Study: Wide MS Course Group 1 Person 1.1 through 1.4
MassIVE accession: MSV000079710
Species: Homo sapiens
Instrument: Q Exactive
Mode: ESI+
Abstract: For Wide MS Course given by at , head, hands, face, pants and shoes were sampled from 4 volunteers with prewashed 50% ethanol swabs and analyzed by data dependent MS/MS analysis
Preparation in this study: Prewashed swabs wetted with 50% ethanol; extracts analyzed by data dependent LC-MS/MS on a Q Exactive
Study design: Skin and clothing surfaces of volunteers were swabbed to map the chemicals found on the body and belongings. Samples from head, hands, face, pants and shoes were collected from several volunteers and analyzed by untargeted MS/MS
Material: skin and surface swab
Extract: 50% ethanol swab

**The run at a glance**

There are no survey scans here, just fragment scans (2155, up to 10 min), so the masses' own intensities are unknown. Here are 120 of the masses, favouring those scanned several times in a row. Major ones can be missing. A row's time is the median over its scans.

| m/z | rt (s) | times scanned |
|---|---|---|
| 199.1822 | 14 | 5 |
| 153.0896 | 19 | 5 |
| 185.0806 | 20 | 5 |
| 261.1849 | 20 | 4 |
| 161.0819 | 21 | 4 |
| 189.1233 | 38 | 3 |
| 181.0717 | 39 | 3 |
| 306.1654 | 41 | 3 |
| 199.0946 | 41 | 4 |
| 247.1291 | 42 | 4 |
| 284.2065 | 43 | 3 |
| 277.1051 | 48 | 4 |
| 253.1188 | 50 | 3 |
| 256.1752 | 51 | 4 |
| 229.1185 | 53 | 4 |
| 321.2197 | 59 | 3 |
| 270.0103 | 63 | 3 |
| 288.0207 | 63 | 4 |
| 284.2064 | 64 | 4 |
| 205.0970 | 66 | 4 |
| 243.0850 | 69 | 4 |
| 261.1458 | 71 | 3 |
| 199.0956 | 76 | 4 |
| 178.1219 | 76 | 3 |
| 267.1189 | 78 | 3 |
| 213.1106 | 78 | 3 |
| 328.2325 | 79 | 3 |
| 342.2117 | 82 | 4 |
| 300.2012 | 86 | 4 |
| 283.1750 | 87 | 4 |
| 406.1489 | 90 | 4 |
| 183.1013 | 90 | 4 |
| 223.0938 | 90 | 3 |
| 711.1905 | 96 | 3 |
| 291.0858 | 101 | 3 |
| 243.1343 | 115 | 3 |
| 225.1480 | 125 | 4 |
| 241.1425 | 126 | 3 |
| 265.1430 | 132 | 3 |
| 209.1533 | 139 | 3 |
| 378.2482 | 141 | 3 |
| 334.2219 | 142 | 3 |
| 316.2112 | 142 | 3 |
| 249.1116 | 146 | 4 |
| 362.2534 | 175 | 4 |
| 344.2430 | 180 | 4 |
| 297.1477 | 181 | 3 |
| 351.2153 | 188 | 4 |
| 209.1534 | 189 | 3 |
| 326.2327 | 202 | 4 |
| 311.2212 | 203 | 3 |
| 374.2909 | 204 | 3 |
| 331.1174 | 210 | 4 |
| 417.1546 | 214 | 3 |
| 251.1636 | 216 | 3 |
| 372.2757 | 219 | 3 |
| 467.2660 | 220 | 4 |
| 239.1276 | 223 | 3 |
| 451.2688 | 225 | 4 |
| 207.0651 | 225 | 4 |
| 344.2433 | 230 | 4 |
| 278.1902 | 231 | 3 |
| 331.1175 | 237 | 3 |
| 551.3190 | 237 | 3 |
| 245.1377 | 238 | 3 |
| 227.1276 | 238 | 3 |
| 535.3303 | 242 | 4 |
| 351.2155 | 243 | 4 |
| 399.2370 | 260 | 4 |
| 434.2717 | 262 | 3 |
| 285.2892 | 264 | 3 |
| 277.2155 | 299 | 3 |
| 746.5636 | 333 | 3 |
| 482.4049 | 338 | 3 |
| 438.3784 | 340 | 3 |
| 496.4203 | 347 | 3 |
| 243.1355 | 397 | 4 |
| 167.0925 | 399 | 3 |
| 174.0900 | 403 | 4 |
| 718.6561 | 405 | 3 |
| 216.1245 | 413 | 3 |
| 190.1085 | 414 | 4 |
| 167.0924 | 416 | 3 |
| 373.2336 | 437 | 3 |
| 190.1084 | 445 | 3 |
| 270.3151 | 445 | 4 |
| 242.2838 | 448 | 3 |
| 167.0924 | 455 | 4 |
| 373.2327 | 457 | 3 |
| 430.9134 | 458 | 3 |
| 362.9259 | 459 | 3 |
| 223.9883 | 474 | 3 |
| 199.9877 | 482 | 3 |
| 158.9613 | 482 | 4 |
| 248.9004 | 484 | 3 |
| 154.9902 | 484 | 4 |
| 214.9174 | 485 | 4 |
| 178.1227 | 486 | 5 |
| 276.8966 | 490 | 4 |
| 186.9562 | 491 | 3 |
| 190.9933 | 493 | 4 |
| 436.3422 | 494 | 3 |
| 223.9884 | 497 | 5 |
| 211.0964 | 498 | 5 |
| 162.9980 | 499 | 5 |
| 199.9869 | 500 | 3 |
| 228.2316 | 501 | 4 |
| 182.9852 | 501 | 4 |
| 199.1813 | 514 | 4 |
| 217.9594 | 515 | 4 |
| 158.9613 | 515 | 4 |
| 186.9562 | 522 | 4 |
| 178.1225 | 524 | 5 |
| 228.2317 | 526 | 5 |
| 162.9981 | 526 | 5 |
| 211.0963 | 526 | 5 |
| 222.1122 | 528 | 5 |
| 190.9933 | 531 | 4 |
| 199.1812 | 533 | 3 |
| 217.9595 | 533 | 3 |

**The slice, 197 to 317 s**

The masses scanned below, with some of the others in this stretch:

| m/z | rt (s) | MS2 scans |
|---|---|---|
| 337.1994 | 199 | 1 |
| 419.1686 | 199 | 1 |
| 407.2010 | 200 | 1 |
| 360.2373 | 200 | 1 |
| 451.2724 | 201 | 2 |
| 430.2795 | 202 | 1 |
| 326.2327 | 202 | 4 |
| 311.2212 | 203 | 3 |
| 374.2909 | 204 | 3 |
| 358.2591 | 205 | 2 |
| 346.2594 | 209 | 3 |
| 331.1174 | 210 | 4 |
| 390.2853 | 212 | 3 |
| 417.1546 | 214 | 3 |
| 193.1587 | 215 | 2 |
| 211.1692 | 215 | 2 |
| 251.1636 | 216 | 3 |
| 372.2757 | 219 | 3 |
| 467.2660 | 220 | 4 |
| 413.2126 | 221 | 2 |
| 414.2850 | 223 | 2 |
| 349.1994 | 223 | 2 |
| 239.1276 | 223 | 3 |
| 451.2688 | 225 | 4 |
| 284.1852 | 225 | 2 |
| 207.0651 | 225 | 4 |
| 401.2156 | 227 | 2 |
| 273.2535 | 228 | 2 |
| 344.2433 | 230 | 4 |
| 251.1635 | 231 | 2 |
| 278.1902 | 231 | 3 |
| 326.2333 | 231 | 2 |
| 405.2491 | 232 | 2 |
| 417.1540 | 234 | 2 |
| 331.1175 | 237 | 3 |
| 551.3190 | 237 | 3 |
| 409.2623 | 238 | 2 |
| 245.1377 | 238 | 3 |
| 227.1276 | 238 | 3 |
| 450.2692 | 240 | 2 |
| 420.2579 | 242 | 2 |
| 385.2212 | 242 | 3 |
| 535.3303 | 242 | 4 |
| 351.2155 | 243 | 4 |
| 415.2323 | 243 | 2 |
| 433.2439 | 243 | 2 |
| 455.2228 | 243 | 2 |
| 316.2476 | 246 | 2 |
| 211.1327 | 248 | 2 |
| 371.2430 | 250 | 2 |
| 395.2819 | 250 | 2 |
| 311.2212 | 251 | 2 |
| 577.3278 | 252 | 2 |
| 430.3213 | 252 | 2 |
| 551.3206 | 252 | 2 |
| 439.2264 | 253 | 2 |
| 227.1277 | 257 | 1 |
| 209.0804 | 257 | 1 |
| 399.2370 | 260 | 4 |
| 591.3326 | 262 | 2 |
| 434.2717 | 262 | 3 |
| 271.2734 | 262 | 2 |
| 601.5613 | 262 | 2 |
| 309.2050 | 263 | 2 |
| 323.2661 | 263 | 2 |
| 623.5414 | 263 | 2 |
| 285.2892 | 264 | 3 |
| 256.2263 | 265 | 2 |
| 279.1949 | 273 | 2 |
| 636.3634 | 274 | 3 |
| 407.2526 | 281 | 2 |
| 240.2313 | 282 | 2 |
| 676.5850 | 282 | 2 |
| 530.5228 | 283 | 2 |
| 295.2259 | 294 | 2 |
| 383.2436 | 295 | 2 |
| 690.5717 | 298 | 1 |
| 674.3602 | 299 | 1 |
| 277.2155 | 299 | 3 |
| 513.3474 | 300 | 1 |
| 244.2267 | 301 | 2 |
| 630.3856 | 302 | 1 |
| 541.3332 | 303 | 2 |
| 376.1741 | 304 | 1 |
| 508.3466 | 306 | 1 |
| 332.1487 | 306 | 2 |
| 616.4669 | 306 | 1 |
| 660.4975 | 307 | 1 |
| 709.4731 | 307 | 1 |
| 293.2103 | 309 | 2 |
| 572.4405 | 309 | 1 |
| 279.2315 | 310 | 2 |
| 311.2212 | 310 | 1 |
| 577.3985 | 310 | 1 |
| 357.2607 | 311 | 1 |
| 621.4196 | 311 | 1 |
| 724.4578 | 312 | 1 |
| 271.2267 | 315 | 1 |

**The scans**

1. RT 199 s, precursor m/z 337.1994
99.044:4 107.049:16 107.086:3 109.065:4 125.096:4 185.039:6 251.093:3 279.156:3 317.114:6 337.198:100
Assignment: Small ions: 109.065 C7H9O+, 107.086 C8H11+, 107.049 C7H7O+, 99.044 C5H7O2+.

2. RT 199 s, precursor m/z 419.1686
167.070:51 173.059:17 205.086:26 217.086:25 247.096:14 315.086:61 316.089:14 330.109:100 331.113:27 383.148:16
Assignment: Likely syringaresinol, COc1cc(C2OCC3C(c4cc(OC)c(O)c(OC)c4)OCC23)cc(OC)c1O or a close isomer (C22H26O8, [M+H]+). Confidence 0.80.
Peak formulas, by exact mass:
- 167.070 C9H11O3+
- 173.059 C11H9O2+
- 205.086 C12H13O3+
- 217.086 C13H13O3+
- 247.096 C14H15O4+
- 315.086 C17H15O6+
- 330.109 C18H18O6+•
- 383.148 C22H23O6+
Structure candidates for C22H26O8 [M+H]+, most likely first:
- 0.33 syringaresinol, COc1cc(C2OCC3C(c4cc(OC)c(O)c(OC)c4)OCC23)cc(OC)c1O
- 0.67 not listed

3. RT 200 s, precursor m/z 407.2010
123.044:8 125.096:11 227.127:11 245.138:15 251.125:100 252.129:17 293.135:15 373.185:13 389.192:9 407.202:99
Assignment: Small ions: 123.044 C7H7O2+.

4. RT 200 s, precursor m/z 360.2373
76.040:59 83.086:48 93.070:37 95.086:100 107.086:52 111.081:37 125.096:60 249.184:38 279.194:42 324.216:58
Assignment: Likely formula C18H33NO6 ([M+H]+, ion C18H34NO6+). Confidence 0.76.
Peak formulas, by exact mass:
- 76.040 C2H6NO2+
- 83.086 C6H11+
- 93.070 C7H9+
- 95.086 C7H11+
- 107.086 C8H11+
- 111.081 C7H11O+
- 249.184 C16H25O2+
- 324.216 C18H30NO4+

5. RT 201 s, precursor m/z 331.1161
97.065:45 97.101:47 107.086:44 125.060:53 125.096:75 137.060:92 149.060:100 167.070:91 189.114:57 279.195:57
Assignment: Small ions: 125.060 C7H9O2+, 107.086 C8H11+, 97.101 C7H13+, 97.065 C6H9O+.

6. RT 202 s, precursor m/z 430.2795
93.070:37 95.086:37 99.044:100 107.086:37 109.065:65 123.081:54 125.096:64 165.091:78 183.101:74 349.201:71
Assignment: Composition C22H40NO7+; not identified further. This scan alone may not settle the call. Confidence 0.94.
Peak formulas, by exact mass:
- 93.070 C7H9+
- 95.086 C7H11+
- 99.044 C5H7O2+
- 107.086 C8H11+
- 109.065 C7H9O+
- 165.091 C10H13O2+
- 183.101 C10H15O3+
- 349.201 C20H29O5+

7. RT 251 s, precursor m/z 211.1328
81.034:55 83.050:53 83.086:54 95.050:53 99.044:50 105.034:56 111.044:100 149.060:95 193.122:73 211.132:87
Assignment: Composition C12H19O3+; not identified further. Confidence 1.00.
Peak formulas, by exact mass:
- 81.034 C5H5O+
- 83.050 C5H7O+
- 83.086 C6H11+
- 95.050 C6H7O+
- 99.044 C5H7O2+
- 105.034 C7H5O+
- 111.044 C6H7O2+
- 149.060 C9H9O2+
- 193.122 C12H17O2+
- 211.132 C12H19O3+ (precursor)

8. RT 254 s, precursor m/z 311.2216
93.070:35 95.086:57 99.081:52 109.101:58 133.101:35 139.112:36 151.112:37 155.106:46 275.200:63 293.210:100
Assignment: Composition C18H31O4+; not identified further. Confidence 1.00.
Peak formulas, by exact mass:
- 93.070 C7H9+
- 95.086 C7H11+
- 99.081 C6H11O+
- 109.101 C8H13+
- 133.101 C10H13+
- 139.112 C9H15O+
- 151.112 C10H15O+
- 155.106 C9H15O2+
- 275.200 C18H27O2+
- 293.210 C18H29O3+

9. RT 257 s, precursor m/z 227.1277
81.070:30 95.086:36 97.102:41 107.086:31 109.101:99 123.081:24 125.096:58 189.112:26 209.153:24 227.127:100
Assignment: Composition C12H19O4+; not identified further. Confidence 0.99.
Peak formulas, by exact mass:
- 81.070 C6H9+
- 95.086 C7H11+
- 97.102 C7H13+
- 107.086 C8H11+
- 109.101 C8H13+
- 189.112 C9H17O4+
- 227.127 C12H19O4+ (precursor)

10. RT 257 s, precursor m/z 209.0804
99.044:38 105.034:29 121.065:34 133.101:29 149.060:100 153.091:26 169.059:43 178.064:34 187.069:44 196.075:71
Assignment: Composition C11H13O4+; not identified further. Confidence 1.00.
Peak formulas, by exact mass:
- 99.044 C5H7O2+
- 105.034 C7H5O+
- 121.065 C8H9O+
- 149.060 C9H9O2+
- 153.091 C9H13O2+
Structure candidates, most likely first:
- 0.17 Genipin, COC(=O)C1=COC(O)C2C(CO)=CCC12 as [M+H-H2O]+
- 0.07 3,3-dimethoxy-1-phenylpropane-1,2-dione, COC(OC)C(=O)C(=O)c1ccccc1 as [M+H]+
- 0.04 dimethyl 2-phenylpropanedioate, COC(=O)C(C(=O)OC)c1ccccc1 as [M+H]+
- 0.72 not listed

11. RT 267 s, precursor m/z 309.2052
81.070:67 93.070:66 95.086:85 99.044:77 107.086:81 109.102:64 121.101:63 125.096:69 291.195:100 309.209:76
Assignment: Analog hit: FA 18:3;O2 | [M+H-H2O]+ | delta +15.9949 | +O. That gives C18H29O4+. The formula is firmer than the structure.
Peak formulas, by exact mass:
- 81.070 C6H9+
- 93.070 C7H9+
- 95.086 C7H11+
- 99.044 C5H7O2+
- 107.086 C8H11+
- 109.102 C8H13+
- 121.101 C9H13+
- 291.195 C18H27O3+
- 309.209 C18H29O4+ (precursor)

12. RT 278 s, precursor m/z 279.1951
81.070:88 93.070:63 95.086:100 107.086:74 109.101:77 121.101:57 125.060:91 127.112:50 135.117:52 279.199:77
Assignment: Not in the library, but it fragments like b-Caryophyllene oxide (C=C1CCC2OC2(C)CCC2C1CC2(C)C) offset by +58.0055 = +C2H2O2. Formula C17H26O3, [M+H]+. The scaffold is a hypothesis.
Peak formulas, by exact mass:
- 81.070 C6H9+
- 93.070 C7H9+
- 95.086 C7H11+
- 107.086 C8H11+
- 109.101 C8H13+
- 121.101 C9H13+
- 125.060 C7H9O2+
- 135.117 C10H15+

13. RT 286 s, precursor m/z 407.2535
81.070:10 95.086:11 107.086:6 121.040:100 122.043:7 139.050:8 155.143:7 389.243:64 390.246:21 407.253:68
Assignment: Ion C22H35N2O5+; neutral C22H34N2O5, RDBE 7; structure open.
Peak formulas, by exact mass:
- 81.070 C6H9+
- 95.086 C7H11+
- 107.086 C8H11+
- 121.040 C6H5N2O+
- 139.050 C6H7N2O2+
- 155.143 C10H19O+
- 389.243 C22H33N2O4+
- 407.253 C22H35N2O5+ (precursor)

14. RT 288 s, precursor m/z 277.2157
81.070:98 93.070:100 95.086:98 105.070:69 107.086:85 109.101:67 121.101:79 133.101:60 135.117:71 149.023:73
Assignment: [M+H-H2O]+ of C18H30O3. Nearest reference: FA 18:3;O; the fit is partial. Belongs to fatty acid.
Peak formulas, by exact mass:
- 81.070 C6H9+
- 93.070 C7H9+
- 95.086 C7H11+
- 105.070 C8H9+
- 107.086 C8H11+
- 109.101 C8H13+
- 121.101 C9H13+
- 133.101 C10H13+
- 135.117 C10H15+

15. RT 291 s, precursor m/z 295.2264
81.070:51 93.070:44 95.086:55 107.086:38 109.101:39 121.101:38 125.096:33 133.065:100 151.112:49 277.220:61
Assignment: Likely formula C18H30O3 ([M+H]+, ion C18H31O3+). Confidence 0.92.
Peak formulas, by exact mass:
- 81.070 C6H9+
- 93.070 C7H9+
- 95.086 C7H11+
- 107.086 C8H11+
- 109.101 C8H13+
- 121.101 C9H13+
- 133.065 C9H9O+
- 151.112 C10H15O+

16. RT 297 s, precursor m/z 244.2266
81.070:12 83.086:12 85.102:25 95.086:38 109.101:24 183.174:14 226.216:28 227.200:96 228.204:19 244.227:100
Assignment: Composition C14H30NO2+; not identified further. Confidence 1.00. Likely class: Organonitrogen compounds.
Peak formulas, by exact mass:
- 81.070 C6H9+
- 83.086 C6H11+
- 85.102 C6H13+
- 95.086 C7H11+
- 109.101 C8H13+
- 183.174 C12H23O+
- 226.216 C14H28NO+
- 227.200 C14H27O2+
- 244.227 C14H30NO2+ (precursor)

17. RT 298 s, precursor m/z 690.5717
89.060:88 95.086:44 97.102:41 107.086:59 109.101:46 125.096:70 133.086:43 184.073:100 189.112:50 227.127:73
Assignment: Small ions: 133.086 C6H13O3+, 109.101 C8H13+, 107.086 C8H11+, 97.102 C7H13+, 95.086 C7H11+, 89.060 C4H9O2+. Possible markers: 133.086 (polyethylene glycol unit), 89.060 (polyethylene glycol unit).

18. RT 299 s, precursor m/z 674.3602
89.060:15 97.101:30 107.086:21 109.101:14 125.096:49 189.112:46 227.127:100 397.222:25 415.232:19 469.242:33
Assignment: Small ions: 109.101 C8H13+, 107.086 C8H11+, 97.101 C7H13+, 89.060 C4H9O2+.

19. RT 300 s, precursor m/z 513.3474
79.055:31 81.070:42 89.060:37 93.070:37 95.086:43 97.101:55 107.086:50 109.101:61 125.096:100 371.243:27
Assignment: Small ions: 109.101 C8H13+, 107.086 C8H11+, 97.101 C7H13+, 95.086 C7H11+, 93.070 C7H9+, 89.060 C4H9O2+, 81.070 C6H9+, 79.055 C6H7+. Possible markers: 89.060 (polyethylene glycol unit).

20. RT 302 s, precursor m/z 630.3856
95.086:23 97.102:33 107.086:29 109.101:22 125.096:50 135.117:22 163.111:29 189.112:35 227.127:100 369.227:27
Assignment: Likely formula C32H52O11 ([M+NH4]+, ion C32H56NO11+). Confidence 0.75.
Peak formulas, by exact mass:
- 95.086 C7H11+
- 97.102 C7H13+
- 107.086 C8H11+
- 109.101 C8H13+
- 135.117 C10H15+
- 163.111 C11H15O+
- 189.112 C9H17O4+
- 227.127 C12H19O4+
- 369.227 C20H33O6+

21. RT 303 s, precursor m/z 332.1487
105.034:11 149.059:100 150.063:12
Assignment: [M+NH4]+ of C18H18O5: Diethylene glycol dibenzoate, O=C(OCCOCCOC(=O)c1ccccc1)c1ccccc1. Confidence 0.97. Likely class: Benzene and substituted derivatives.
Peak formulas, by exact mass:
- 105.034 C7H5O+ benzoyl
- 149.059 C9H9O2+ (piece *CCOC(=O)c1ccccc1)
Structure candidates for C18H18O5 [M+NH4]+, most likely first:
- 0.97 Diethylene glycol dibenzoate, O=C(OCCOCCOC(=O)c1ccccc1)c1ccccc1
- 0.03 not listed

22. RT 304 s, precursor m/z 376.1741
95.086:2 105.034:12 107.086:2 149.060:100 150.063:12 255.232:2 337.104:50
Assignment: [M+NH4]+ of C20H22O6, probably Triethylene glycol dibenzoate, O=C(OCCOCCOCCOC(=O)c1ccccc1)c1ccccc1. Confidence 0.90. Likely class: Benzene and substituted derivatives.
Peak formulas, by exact mass:
- 105.034 C7H5O+ benzoyl
- 149.060 C9H9O2+ (piece *CCOC(=O)c1ccccc1)
Structure candidates for C20H22O6 [M+NH4]+, most likely first:
- 0.90 Triethylene glycol dibenzoate, O=C(OCCOCCOCCOC(=O)c1ccccc1)c1ccccc1
- 0.10 not listed

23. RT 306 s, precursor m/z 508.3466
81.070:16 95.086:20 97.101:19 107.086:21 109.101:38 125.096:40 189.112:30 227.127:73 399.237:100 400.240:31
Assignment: Ion formula probably C25H50NO9+. Confidence 0.62.
Peak formulas, by exact mass:
- 81.070 C6H9+
- 95.086 C7H11+
- 97.101 C7H13+
- 107.086 C8H11+
- 109.101 C8H13+
- 189.112 C9H17O4+
- 227.127 C12H19O4+

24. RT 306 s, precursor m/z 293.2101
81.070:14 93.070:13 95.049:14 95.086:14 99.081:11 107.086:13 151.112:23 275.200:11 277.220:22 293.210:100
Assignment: Composition C18H29O3+; not identified further. Confidence 1.00. Likely class: Fatty Acyls.
Peak formulas, by exact mass:
- 81.070 C6H9+
- 93.070 C7H9+
- 95.049 C6H7O+
- 95.086 C7H11+
- 99.081 C6H11O+
- 107.086 C8H11+
- 151.112 C10H15O+
- 275.200 C18H27O2+
- 293.210 C18H29O3+ (precursor)

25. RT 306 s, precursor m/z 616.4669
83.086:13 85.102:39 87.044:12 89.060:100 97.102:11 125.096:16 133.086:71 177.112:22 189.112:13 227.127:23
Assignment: Small ions: 133.086 C6H13O3+, 97.102 C7H13+, 89.060 C4H9O2+, 87.044 C4H7O2+, 85.102 C6H13+, 83.086 C6H11+. Possible markers: 133.086 (polyethylene glycol unit), 89.060 (polyethylene glycol unit).

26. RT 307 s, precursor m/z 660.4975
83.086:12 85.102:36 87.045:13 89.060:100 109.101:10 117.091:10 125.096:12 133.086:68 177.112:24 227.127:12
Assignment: Small ions: 133.086 C6H13O3+, 117.091 C6H13O2+, 109.101 C8H13+, 89.060 C4H9O2+, 87.045 C4H7O2+, 85.102 C6H13+, 83.086 C6H11+. Possible markers: 133.086 (polyethylene glycol unit), 89.060 (polyethylene glycol unit).

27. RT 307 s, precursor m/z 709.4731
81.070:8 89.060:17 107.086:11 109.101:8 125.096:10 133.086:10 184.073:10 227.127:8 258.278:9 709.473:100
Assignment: Small ions: 133.086 C6H13O3+, 109.101 C8H13+, 107.086 C8H11+, 89.060 C4H9O2+, 81.070 C6H9+. Possible markers: 133.086 (polyethylene glycol unit), 89.060 (polyethylene glycol unit).

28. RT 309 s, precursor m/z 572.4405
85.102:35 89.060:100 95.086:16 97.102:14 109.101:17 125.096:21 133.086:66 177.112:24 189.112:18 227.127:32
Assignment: Small ions: 133.086 C6H13O3+, 109.101 C8H13+, 97.102 C7H13+, 95.086 C7H11+, 89.060 C4H9O2+, 85.102 C6H13+. Possible markers: 133.086 (polyethylene glycol unit), 89.060 (polyethylene glycol unit).

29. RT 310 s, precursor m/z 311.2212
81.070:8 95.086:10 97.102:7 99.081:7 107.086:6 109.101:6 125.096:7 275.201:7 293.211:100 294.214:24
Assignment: Composition C18H31O4+; not identified further. Confidence 1.00.
Peak formulas, by exact mass:
- 81.070 C6H9+
- 95.086 C7H11+
- 97.102 C7H13+
- 99.081 C6H11O+
- 107.086 C8H11+
- 109.101 C8H13+
- 275.201 C18H27O2+
- 293.211 C18H29O3+

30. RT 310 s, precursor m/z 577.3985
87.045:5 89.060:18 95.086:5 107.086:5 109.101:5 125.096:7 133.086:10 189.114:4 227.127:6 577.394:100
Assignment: Small ions: 133.086 C6H13O3+, 109.101 C8H13+, 107.086 C8H11+, 95.086 C7H11+, 89.060 C4H9O2+, 87.045 C4H7O2+. Possible markers: 133.086 (polyethylene glycol unit), 89.060 (polyethylene glycol unit).

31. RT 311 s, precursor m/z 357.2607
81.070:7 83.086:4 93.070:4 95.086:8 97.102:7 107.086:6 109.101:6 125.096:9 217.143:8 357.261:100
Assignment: Small ions: 109.101 C8H13+, 107.086 C8H11+, 97.102 C7H13+, 95.086 C7H11+, 93.070 C7H9+, 83.086 C6H11+, 81.070 C6H9+. Formula candidates: C18H38NaO5+ 0.09.

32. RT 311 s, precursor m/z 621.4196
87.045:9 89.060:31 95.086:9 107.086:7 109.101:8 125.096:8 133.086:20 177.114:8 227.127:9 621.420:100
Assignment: Small ions: 133.086 C6H13O3+, 109.101 C8H13+, 107.086 C8H11+, 95.086 C7H11+, 89.060 C4H9O2+, 87.045 C4H7O2+. Possible markers: 133.086 (polyethylene glycol unit), 89.060 (polyethylene glycol unit).

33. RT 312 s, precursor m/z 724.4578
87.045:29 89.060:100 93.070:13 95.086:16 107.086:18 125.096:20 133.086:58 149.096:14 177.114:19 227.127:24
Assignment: Small ions: 149.096 C10H13O+, 133.086 C6H13O3+, 107.086 C8H11+, 95.086 C7H11+, 93.070 C7H9+, 89.060 C4H9O2+, 87.045 C4H7O2+. Possible markers: 133.086 (polyethylene glycol unit), 89.060 (polyethylene glycol unit).

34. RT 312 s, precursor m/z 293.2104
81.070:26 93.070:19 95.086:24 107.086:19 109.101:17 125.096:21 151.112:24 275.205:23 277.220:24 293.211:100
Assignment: Composition C18H29O3+; not identified further. Confidence 1.00. Likely class: Fatty Acyls.
Peak formulas, by exact mass:
- 81.070 C6H9+
- 93.070 C7H9+
- 95.086 C7H11+
- 107.086 C8H11+
- 109.101 C8H13+
- 151.112 C10H15O+
- 293.211 C18H29O3+ (precursor)

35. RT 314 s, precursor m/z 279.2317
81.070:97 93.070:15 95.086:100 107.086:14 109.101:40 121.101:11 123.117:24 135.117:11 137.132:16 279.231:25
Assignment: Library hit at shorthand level: FA 18:3 | C18H30O2 | [M+H]+. Belongs to fatty acid.
Peak formulas, by exact mass:
- 81.070 C6H9+
- 93.070 C7H9+
- 95.086 C7H11+
- 107.086 C8H11+
- 109.101 C8H13+
- 121.101 C9H13+
- 123.117 C9H15+
- 135.117 C10H15+
- 137.132 C10H17+
- 279.231 C18H31O2+ (precursor)

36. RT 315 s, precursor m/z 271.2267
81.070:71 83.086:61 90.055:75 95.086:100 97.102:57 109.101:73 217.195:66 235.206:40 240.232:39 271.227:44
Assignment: Likely formula C16H30O3 ([M+H]+, ion C16H31O3+). Confidence 0.87.
Peak formulas, by exact mass:
- 81.070 C6H9+
- 83.086 C6H11+
- 95.086 C7H11+
- 97.102 C7H13+
- 109.101 C8H13+
- 217.195 C16H25+
- 235.206 C16H27O+
- 271.227 C16H31O3+ (precursor)

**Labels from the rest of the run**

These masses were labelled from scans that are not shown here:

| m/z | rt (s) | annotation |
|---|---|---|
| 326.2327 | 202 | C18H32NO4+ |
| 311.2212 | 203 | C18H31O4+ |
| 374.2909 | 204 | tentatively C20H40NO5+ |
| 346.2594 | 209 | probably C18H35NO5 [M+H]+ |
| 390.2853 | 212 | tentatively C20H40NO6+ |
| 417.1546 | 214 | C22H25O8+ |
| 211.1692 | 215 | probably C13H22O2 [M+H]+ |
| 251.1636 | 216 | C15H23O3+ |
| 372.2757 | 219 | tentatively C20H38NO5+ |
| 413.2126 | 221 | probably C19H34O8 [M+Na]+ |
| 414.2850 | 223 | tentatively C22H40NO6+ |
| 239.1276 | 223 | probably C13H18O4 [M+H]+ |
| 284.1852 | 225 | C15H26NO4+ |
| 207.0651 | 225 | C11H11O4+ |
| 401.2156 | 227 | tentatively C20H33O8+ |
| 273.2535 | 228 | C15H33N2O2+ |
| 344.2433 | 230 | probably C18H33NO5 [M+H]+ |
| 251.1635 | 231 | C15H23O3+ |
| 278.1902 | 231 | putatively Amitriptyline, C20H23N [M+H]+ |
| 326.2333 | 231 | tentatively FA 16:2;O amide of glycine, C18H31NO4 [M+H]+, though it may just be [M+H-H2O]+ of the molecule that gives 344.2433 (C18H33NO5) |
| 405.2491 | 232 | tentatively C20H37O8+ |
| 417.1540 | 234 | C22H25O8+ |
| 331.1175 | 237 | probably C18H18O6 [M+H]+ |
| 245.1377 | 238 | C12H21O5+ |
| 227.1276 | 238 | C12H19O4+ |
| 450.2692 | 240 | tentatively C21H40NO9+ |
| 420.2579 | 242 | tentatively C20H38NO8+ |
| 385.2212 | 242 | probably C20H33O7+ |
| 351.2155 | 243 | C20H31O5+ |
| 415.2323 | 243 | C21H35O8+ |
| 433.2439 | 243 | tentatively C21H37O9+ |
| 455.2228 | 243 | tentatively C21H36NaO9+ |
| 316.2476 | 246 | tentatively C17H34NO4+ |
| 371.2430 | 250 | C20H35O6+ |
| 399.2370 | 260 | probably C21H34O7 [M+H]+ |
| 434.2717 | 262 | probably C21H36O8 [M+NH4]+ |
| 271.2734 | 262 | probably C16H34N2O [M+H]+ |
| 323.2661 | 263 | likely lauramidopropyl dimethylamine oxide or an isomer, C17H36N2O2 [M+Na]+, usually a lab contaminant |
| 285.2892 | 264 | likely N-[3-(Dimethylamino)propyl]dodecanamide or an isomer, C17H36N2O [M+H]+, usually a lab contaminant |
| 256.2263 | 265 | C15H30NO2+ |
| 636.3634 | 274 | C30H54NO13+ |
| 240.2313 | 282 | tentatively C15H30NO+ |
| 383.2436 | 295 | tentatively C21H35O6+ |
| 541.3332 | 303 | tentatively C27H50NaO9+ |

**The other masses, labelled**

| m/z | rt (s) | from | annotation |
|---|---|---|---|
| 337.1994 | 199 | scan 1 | unassigned |
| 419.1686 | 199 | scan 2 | likely syringaresinol or an isomer, C22H26O8 [M+H]+ |
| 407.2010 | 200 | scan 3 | unassigned |
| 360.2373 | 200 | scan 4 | probably C18H33NO6 [M+H]+ |
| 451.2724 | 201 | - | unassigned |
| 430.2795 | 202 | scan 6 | probably C22H40NO7+ |
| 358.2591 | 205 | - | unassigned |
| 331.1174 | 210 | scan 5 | unassigned |
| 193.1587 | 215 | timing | probably [M+H-H2O]+ of the molecule that gives 211.1692 (C13H22O2) |
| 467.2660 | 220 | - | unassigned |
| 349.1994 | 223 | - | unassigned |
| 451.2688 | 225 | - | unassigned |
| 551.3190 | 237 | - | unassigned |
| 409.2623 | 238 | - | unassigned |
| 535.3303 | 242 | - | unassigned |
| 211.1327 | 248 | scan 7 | C12H19O3+ |
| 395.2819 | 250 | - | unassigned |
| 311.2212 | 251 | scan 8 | C18H31O4+ |
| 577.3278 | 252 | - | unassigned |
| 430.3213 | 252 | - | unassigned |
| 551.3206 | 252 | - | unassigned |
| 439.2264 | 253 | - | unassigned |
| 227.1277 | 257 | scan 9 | C12H19O4+ |
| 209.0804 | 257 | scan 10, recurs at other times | C11H13O4+ (perhaps background, or a peak's tail) |
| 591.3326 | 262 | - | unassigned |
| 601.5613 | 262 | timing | probably [2M+H]+ of the molecule that gives 323.2661 (likely lauramidopropyl dimethylamine oxide or an isomer), usually a lab contaminant |
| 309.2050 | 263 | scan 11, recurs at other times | C18H29O4+ (perhaps background, or a peak's tail) |
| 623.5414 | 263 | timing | probably [2M+Na]+ of the molecule that gives 323.2661 (likely lauramidopropyl dimethylamine oxide or an isomer), usually a lab contaminant |
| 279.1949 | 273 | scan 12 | probably C17H26O3 [M+H]+ |
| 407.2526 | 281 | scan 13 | C22H35N2O5+ |
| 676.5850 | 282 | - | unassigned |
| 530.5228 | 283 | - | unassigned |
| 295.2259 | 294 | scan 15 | probably C18H30O3 [M+H]+ |
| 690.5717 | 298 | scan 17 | unassigned |
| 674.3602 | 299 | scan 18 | unassigned |
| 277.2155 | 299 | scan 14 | tentatively FA 18:3;O or an isomer, C18H30O3 [M+H-H2O]+ |
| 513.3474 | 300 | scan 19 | unassigned |
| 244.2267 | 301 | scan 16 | C14H30NO2+ |
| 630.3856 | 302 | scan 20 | probably C32H52O11 [M+NH4]+ |
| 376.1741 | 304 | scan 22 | likely Triethylene glycol dibenzoate, C20H22O6 [M+NH4]+, usually a lab contaminant |
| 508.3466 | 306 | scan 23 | tentatively C25H50NO9+ |
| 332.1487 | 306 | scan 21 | Diethylene glycol dibenzoate, C18H18O5 [M+NH4]+, usually a lab contaminant |
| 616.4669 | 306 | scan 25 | unassigned |
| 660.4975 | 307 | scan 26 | unassigned |
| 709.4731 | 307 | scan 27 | unassigned |
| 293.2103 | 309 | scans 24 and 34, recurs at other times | C18H29O3+ (perhaps background, or a peak's tail) |
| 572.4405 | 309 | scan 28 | unassigned |
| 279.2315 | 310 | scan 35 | putatively FA 18:3, C18H30O2 [M+H]+ |
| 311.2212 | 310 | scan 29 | C18H31O4+ |
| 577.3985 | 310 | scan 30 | unassigned |
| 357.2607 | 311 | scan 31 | unassigned |
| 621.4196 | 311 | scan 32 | unassigned |
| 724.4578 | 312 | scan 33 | unassigned |
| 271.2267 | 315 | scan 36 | probably C16H30O3 [M+H]+ |

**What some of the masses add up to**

- At 215 s, 2 masses probably come from one molecule, C13H22O2: 211.1692 [M+H]+ and 193.1587 [M+H-H2O]+.
- At 263 s, 3 masses probably come from one molecule, likely lauramidopropyl dimethylamine oxide or an isomer (C17H36N2O2), usually a lab contaminant: 323.2661 [M+Na]+, 601.5613 [2M+H]+ and 623.5414 [2M+Na]+.